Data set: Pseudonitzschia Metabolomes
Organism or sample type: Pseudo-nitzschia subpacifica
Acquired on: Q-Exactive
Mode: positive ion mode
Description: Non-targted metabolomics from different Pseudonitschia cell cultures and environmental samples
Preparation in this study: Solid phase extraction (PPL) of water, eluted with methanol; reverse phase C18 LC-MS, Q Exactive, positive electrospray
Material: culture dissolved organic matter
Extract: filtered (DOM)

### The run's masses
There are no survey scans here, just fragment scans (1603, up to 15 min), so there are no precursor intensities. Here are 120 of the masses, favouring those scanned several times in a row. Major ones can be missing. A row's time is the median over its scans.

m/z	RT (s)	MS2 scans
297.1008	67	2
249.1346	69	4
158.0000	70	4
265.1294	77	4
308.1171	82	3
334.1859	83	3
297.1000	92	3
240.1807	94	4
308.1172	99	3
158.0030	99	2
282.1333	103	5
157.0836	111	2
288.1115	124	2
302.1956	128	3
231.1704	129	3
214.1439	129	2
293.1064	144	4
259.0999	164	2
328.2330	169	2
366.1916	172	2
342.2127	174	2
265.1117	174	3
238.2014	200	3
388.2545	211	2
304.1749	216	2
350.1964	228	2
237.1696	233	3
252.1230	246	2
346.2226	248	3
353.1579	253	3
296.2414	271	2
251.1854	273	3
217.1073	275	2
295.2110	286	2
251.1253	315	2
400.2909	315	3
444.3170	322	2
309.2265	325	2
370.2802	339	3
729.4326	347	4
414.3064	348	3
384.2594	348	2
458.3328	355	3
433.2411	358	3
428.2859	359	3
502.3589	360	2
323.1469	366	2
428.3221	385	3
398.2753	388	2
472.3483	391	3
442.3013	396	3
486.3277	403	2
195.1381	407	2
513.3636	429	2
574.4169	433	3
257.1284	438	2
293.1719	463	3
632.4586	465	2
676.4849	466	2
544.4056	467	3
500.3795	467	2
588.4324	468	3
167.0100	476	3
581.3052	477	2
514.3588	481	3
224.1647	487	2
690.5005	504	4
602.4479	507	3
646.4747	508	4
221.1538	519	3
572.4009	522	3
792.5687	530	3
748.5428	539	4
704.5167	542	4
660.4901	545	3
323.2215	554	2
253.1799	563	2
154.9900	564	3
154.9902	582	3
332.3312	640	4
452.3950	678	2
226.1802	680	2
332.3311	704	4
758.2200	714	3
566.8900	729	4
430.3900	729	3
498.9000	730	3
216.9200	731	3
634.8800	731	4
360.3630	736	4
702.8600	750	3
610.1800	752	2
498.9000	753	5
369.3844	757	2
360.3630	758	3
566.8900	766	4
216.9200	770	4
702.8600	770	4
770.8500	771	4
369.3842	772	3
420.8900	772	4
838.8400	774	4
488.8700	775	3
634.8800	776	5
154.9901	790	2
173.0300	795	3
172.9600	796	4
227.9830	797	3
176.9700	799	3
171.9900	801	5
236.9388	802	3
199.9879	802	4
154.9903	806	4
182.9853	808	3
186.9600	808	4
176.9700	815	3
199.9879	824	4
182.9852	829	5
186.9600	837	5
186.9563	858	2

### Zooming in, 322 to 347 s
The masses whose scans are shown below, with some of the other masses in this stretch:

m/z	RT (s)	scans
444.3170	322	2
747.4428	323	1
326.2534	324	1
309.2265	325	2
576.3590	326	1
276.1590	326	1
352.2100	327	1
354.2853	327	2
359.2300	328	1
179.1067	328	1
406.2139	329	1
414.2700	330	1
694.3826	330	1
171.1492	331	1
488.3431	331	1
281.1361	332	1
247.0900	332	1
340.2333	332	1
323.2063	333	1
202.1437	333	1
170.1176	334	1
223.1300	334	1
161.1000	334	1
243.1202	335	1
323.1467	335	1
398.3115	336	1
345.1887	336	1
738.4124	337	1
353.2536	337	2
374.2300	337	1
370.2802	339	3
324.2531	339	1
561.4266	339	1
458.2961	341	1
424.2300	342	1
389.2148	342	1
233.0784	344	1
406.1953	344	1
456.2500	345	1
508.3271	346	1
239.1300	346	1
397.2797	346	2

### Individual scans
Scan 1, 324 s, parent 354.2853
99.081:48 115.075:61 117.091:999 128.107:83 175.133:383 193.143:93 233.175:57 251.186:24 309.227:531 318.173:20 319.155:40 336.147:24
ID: Ion C17H40NO6+, likely [M+NH4]+ of C17H36O6; structure open. Class: Organooxygen compounds.
Structure candidates for C17H36O6 [M+NH4]+, most likely first:
43% CCOCC(C)OCC(C)OCC(C)OCC(C)OCC(C)O
11% CCOC(C)COC(C)COC(C)COC(C)COC(C)CO
3% CCOCCCOCCCOCCCOCCCOCCCO (in silico)
43% something else
Fragment ions:
99.081: C6H11O+
115.075: C6H11O2+
117.091: C6H13O2+
175.133: C9H19O3+
193.143: C9H21O4+
309.227: C15H33O6+

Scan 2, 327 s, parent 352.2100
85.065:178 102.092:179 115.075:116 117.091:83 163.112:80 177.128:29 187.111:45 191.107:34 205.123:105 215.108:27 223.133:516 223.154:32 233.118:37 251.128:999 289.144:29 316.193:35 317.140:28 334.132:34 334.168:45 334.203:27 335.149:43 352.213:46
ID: Ion formula C19H30NO5+; adduct and structure open.
Fragment ions:
85.065: C5H9O+
115.075: C6H11O2+
117.091: C6H13O2+
163.112: C11H15O+
187.111: C13H15O+
205.123: C13H17O2+
223.133: C13H19O3+
251.128: C14H19O4+
352.213: precursor

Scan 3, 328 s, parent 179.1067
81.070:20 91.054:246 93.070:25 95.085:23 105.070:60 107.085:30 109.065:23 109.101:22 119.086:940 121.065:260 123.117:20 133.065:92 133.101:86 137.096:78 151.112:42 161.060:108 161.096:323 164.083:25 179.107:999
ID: Ion formula C11H15O2+; adduct and structure open.
Fragment ions:
91.054: C7H7+
105.070: C8H9+
119.086: C9H11+
121.065: C8H9O+
133.065: C9H9O+
133.101: C10H13+
137.096: C9H13O+
151.112: C10H15O+
161.096: C11H13O+
179.107: precursor

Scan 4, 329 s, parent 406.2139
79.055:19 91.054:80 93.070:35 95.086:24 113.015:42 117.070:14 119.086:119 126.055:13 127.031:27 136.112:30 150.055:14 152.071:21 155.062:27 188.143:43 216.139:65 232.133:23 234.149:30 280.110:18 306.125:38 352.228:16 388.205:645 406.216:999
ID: Ion C23H33ClNO3+, likely [M+H]+ of C23H32ClNO3; structure open.
Structure candidates for C23H32ClNO3 [M+H]+, most likely first:
19% halichlorine, CC1C=CC(O)C=C(Cl)CCOC(=O)C2=CCC3CCCC4(CCCC14)N3C2
81% something else
Fragment ions:
91.054: C7H7+
93.070: C7H9+
113.015: C6H6Cl+
119.086: C9H11+
127.031: C7H8Cl+
136.112: C9H14N+
155.062: C9H12Cl+
188.143: C13H18N+
216.139: C14H18NO+
234.149: C14H20NO2+
306.125: C17H21ClNO2+
388.205: C23H31ClNO2+
406.216: precursor

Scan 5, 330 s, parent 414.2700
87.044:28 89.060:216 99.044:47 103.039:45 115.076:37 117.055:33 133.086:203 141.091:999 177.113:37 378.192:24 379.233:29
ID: Ion C18H40NO9+, likely [M+NH4]+ of C18H36O9; structure open.
Fragment ions:
89.060: C4H9O2+
99.044: C5H7O2+
103.039: C4H7O3+
133.086: C6H13O3+
141.091: C8H13O2+

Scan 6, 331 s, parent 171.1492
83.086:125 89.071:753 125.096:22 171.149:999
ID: Ion C9H19N2O+, likely [M+H]+ of C9H18N2O; structure open.
Structure candidates for C9H18N2O [M+H]+, most likely first:
8% 2-amino-N-cyclohexylpropanamide, CC(N)C(=O)NC1CCCCC1
4% 2-(methylamino)-N-(1-methylcyclopentyl)acetamide, CNCC(=O)NC1(C)CCCC1
4% 1-Cyclohexyl-3-ethylurea, CCNC(=O)NC1CCCCC1
84% something else
Fragment ions:
83.086: C6H11+
89.071: C3H9N2O+
171.149: precursor

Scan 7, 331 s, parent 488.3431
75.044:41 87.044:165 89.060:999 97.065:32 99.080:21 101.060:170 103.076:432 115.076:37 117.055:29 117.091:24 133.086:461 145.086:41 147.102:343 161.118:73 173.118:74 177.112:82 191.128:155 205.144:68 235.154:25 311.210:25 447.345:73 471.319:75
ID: Ion C22H50NO10+, likely [M+NH4]+ of C22H46O10; structure open. Class: Organooxygen compounds.
Structure candidates for C22H46O10 [M+NH4]+, most likely first:
28% CCCOCCOCCOCCOCCOCCOCCOCCOCCOCCOC
11% COCCOCCOCCOCCOCCOCCOCCOCCOCCOC(C)C
61% something else
Fragment ions:
75.044: C3H7O2+
87.044: C4H7O2+
89.060: C4H9O2+
101.060: C5H9O2+
103.076: C5H11O2+
133.086: C6H13O3+
145.086: C7H13O3+
147.102: C7H15O3+
161.118: C8H17O3+
173.118: C9H17O3+
177.112: C8H17O4+
191.128: C9H19O4+
205.144: C10H21O4+
471.319: C22H47O10+

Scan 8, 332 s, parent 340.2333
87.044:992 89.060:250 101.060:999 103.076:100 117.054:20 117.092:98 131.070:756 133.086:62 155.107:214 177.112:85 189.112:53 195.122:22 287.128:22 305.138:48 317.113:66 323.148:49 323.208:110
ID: Ion C15H34NO7+, likely [M+NH4]+ of C15H30O7; structure open.
Fragment ions:
87.044: C4H7O2+
89.060: C4H9O2+
101.060: C5H9O2+
103.076: C5H11O2+
117.092: C6H13O2+
131.070: C6H11O3+
133.086: C6H13O3+
155.107: C9H15O2+
177.112: C8H17O4+
323.208: C15H31O7+

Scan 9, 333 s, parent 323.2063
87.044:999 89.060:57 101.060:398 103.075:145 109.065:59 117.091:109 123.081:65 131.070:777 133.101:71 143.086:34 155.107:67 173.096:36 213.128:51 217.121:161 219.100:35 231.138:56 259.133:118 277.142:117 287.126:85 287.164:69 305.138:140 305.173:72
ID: Appears at about the same time as scan 8, and together they fit one molecule, C15H30O7, as [M+NH4]+ there and [M+H]+ here. That would make the ion C15H31O7+.
Fragment ions:
87.044: C4H7O2+
89.060: C4H9O2+
101.060: C5H9O2+
103.075: C5H11O2+
109.065: C7H9O+
117.091: C6H13O2+
123.081: C8H11O+
131.070: C6H11O3+
133.101: C10H13+
155.107: C9H15O2+

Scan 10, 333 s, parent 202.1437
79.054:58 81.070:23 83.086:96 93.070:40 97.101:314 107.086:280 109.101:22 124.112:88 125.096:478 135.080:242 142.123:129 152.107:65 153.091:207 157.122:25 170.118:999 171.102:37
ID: Ion formula C10H20NO3+; adduct and structure open. Class: Fatty Acyls.
Fragment ions:
79.054: C6H7+
83.086: C6H11+
93.070: C7H9+
97.101: C7H13+
107.086: C8H11+
124.112: C8H14N+
125.096: C8H13O+
135.080: C9H11O+
142.123: C8H16NO+
152.107: C9H14NO+
153.091: C9H13O2+
170.118: C9H16NO2+

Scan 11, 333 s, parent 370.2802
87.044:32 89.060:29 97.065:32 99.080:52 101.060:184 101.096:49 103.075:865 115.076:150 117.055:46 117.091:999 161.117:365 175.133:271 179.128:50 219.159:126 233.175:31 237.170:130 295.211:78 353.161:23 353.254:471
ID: Ion C17H40NO7+, likely [M+NH4]+ of C17H36O7; structure open. Class: Organooxygen compounds.
Structure candidates for C17H36O7 [M+NH4]+, most likely first:
7% CC(O)COC(C)COC(C)COC(C)COC(C)COCCO (in silico)
3% OCCCOCCCOCCCOCCCOCCOCCCO (in silico)
90% something else
Fragment ions:
99.080: C6H11O+
101.060: C5H9O2+
101.096: C6H13O+
103.075: C5H11O2+
115.076: C6H11O2+
117.055: C5H9O3+
117.091: C6H13O2+
161.117: C8H17O3+
175.133: C9H19O3+
179.128: C8H19O4+
237.170: C11H25O5+
295.211: C14H31O6+
353.254: C17H37O7+

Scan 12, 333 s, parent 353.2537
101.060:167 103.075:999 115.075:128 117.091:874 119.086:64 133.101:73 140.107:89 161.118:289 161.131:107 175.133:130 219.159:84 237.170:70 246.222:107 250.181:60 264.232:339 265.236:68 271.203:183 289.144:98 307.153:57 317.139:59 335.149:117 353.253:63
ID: Comes out with scan 11, and the two masses fit one molecule, C17H36O7, as [M+NH4]+ there and [M+H]+ here. So this ion is probably C17H37O7+.
Fragment ions:
101.060: C5H9O2+
103.075: C5H11O2+
115.075: C6H11O2+
117.091: C6H13O2+
119.086: C9H11+
133.101: C10H13+
161.118: C8H17O3+
175.133: C9H19O3+
219.159: C11H23O4+
237.170: C11H25O5+
353.253: precursor

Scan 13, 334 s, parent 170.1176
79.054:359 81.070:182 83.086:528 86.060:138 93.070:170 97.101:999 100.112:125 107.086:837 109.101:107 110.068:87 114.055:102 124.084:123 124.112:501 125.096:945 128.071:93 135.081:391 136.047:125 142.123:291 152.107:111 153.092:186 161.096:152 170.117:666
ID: Ion formula C9H16NO2+; adduct and structure open. Possibly formed in the source.
Fragment ions:
79.054: C6H7+
81.070: C6H9+
83.086: C6H11+
86.060: C4H8NO+
93.070: C7H9+
97.101: C7H13+
100.112: C6H14N+
107.086: C8H11+
109.101: C8H13+
114.055: C5H8NO2+
124.112: C8H14N+
125.096: C8H13O+
128.071: C6H10NO2+
135.081: C9H11O+
142.123: C8H16NO+
152.107: C9H14NO+
153.092: C9H13O2+
170.117: precursor

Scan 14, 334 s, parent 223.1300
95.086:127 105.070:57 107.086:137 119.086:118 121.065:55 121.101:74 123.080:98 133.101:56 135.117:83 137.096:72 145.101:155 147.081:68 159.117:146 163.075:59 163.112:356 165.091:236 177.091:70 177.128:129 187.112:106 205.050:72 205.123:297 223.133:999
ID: Ion formula C13H19O3+; adduct and structure open.
Fragment ions:
95.086: C7H11+
105.070: C8H9+
107.086: C8H11+
119.086: C9H11+
121.065: C8H9O+
121.101: C9H13+
123.080: C8H11O+
133.101: C10H13+
135.117: C10H15+
137.096: C9H13O+
145.101: C11H13+
147.081: C10H11O+
159.117: C12H15+
163.075: C10H11O2+
163.112: C11H15O+
165.091: C10H13O2+
177.091: C11H13O2+
177.128: C12H17O+
187.112: C13H15O+
205.123: C13H17O2+
223.133: precursor

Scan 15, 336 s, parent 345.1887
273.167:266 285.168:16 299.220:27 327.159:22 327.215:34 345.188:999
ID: Elutes with scan 8, and the two masses fit one molecule, C15H30O7, as [M+NH4]+ there and [M+Na]+ here. The ion is then C15H30NaO7+.
Structure candidates for C15H30O7 [M+Na]+, most likely first:
46% CCCCOCCOCCOCCOCCOCCC(=O)O
4% CC(O)COC(C)COC(C)COC(C)COCCC(=O)O
50% something else
Fragment ions:
273.167: C12H26NaO5+
285.168: C13H26NaO5+
345.188: precursor

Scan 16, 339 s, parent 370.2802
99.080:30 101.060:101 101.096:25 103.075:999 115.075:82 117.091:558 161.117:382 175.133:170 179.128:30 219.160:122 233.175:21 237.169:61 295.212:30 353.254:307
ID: Ion C17H40NO7+, likely [M+NH4]+ of C17H36O7; structure open. Class: Organooxygen compounds.
Structure candidates for C17H36O7 [M+NH4]+, most likely first:
7% CC(O)COC(C)COC(C)COC(C)COC(C)COCCO (in silico)
3% OCCCOCCCOCCCOCCCOCCOCCCO (in silico)
90% something else
Fragment ions:
101.060: C5H9O2+
103.075: C5H11O2+
115.075: C6H11O2+
117.091: C6H13O2+
161.117: C8H17O3+
175.133: C9H19O3+
237.169: C11H25O5+
353.254: C17H37O7+

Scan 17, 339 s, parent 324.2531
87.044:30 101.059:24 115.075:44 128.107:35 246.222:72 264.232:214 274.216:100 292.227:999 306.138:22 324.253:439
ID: Ion C19H34NO3+, likely [M+H]+ of C19H33NO3; structure open.
Fragment ions:
115.075: C6H11O2+
246.222: C17H28N+
264.232: C17H30NO+
274.216: C18H28NO+
292.227: C18H30NO2+
324.253: precursor

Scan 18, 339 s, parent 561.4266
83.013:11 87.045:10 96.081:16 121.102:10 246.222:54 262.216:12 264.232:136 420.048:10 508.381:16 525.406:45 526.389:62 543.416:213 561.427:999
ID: Ion formula C33H57N2O5+; adduct and structure open.
Fragment ions:
83.013: C4H3O2+
87.045: C4H7O2+
96.081: C6H10N+
121.102: C9H13+
246.222: C17H28N+
264.232: C17H30NO+
508.381: C33H50NO3+
525.406: C33H53N2O3+
526.389: C33H52NO4+
543.416: C33H55N2O4+
561.427: precursor

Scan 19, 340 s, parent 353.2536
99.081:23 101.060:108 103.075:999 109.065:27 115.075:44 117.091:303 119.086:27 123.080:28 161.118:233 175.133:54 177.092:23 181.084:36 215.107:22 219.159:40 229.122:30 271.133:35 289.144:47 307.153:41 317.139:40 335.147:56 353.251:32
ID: Elutes with scan 11, and together they fit one molecule, C17H36O7, as [M+NH4]+ there and [M+H]+ here. The ion is then C17H37O7+.
Fragment ions:
101.060: C5H9O2+
103.075: C5H11O2+
115.075: C6H11O2+
117.091: C6H13O2+
161.118: C8H17O3+
175.133: C9H19O3+
353.251: precursor

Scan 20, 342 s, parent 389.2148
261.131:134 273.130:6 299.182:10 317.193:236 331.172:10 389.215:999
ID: Ion C17H34NaO8+, likely [M+Na]+ of C17H34O8; structure open.
Structure candidates for C17H34O8 [M+Na]+, most likely first:
48% CCCCOCCOCCOCCOCCOCCOCCC(=O)O
5% CCCCOC(=O)CCOCCOCCOCCOCCOCCO
4% C=CCOCCOCCOCCOCCOCCOCCOCCO
43% something else
Fragment ions:
261.131: C10H22NaO6+
299.182: C14H28NaO5+
317.193: C14H30NaO6+
331.172: C14H28NaO7+
389.215: precursor

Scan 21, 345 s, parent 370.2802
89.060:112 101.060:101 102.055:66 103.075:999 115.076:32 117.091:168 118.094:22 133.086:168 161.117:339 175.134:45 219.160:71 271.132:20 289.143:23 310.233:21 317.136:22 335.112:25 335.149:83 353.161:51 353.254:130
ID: Ion C17H40NO7+, likely [M+NH4]+ of C17H36O7; structure open. Class: Organooxygen compounds.
Structure candidates for C17H36O7 [M+NH4]+, most likely first:
7% CC(O)COC(C)COC(C)COC(C)COC(C)COCCO (in silico)
3% OCCCOCCCOCCCOCCCOCCOCCCO (in silico)
90% something else
Fragment ions:
89.060: C4H9O2+
101.060: C5H9O2+
103.075: C5H11O2+
117.091: C6H13O2+
133.086: C6H13O3+
161.117: C8H17O3+
175.134: C9H19O3+
353.254: C17H37O7+

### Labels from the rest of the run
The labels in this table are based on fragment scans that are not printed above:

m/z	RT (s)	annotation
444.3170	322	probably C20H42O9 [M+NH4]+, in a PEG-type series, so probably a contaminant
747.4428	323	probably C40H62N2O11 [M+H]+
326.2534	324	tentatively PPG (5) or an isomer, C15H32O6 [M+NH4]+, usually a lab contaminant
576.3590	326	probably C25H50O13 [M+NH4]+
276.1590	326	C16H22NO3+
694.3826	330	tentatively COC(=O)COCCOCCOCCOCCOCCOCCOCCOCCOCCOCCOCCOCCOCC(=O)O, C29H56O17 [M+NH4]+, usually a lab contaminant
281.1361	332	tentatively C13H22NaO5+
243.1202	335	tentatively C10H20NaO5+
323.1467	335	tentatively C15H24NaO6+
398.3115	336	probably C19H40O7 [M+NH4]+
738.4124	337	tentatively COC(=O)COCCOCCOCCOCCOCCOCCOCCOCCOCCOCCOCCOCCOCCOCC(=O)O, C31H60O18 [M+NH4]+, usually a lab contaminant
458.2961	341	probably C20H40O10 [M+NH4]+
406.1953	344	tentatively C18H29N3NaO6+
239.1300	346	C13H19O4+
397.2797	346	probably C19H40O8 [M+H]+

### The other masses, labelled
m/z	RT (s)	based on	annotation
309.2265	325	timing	probably [M+H]+ of the molecule that gives 326.2534 (tentatively PPG (5) or an isomer), usually a lab contaminant
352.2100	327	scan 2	C19H30NO5+
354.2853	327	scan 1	probably C17H36O6 [M+NH4]+
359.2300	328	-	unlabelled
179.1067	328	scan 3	C11H15O2+
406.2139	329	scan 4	probably C23H32ClNO3 [M+H]+
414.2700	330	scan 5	probably C18H36O9 [M+NH4]+
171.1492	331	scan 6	probably C9H18N2O [M+H]+
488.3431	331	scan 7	probably C22H46O10 [M+NH4]+, in a PEG-type series, so probably a contaminant
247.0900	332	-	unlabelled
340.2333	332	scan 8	probably C15H30O7 [M+NH4]+, in a PEG-type series, so probably a contaminant
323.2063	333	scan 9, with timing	probably [M+H]+ of the molecule that gives 340.2333 (C15H30O7), in a PEG-type series, so probably a contaminant
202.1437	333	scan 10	C10H20NO3+
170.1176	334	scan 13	C9H16NO2+
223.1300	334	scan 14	C13H19O3+
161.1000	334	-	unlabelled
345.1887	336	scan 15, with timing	probably [M+Na]+ of the molecule that gives 340.2333 (C15H30O7), in a PEG-type series, so probably a contaminant
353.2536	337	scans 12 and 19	probably C17H36O7 [M+H]+
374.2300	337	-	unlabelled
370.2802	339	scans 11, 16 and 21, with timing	probably [M+NH4]+ of the molecule that gives 353.2536 (C17H36O7)
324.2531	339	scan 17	probably C19H33NO3 [M+H]+
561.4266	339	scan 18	C33H57N2O5+
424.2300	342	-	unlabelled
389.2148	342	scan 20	probably C17H34O8 [M+Na]+
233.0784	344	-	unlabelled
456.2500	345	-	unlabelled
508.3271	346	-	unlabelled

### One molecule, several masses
- At 324 s, 2 masses probably come from one molecule, tentatively PPG (5) or an isomer (C15H32O6), usually a lab contaminant: 326.2534 [M+NH4]+ and 309.2265 [M+H]+.
- At 332 s, 3 masses probably come from one molecule, C15H30O7, in a PEG-type series, so probably a contaminant: 340.2333 [M+NH4]+, 323.2063 [M+H]+ and 345.1887 [M+Na]+.
- At 337 s, 2 masses probably come from one molecule, C17H36O7: 353.2536 [M+H]+ and 370.2802 [M+NH4]+.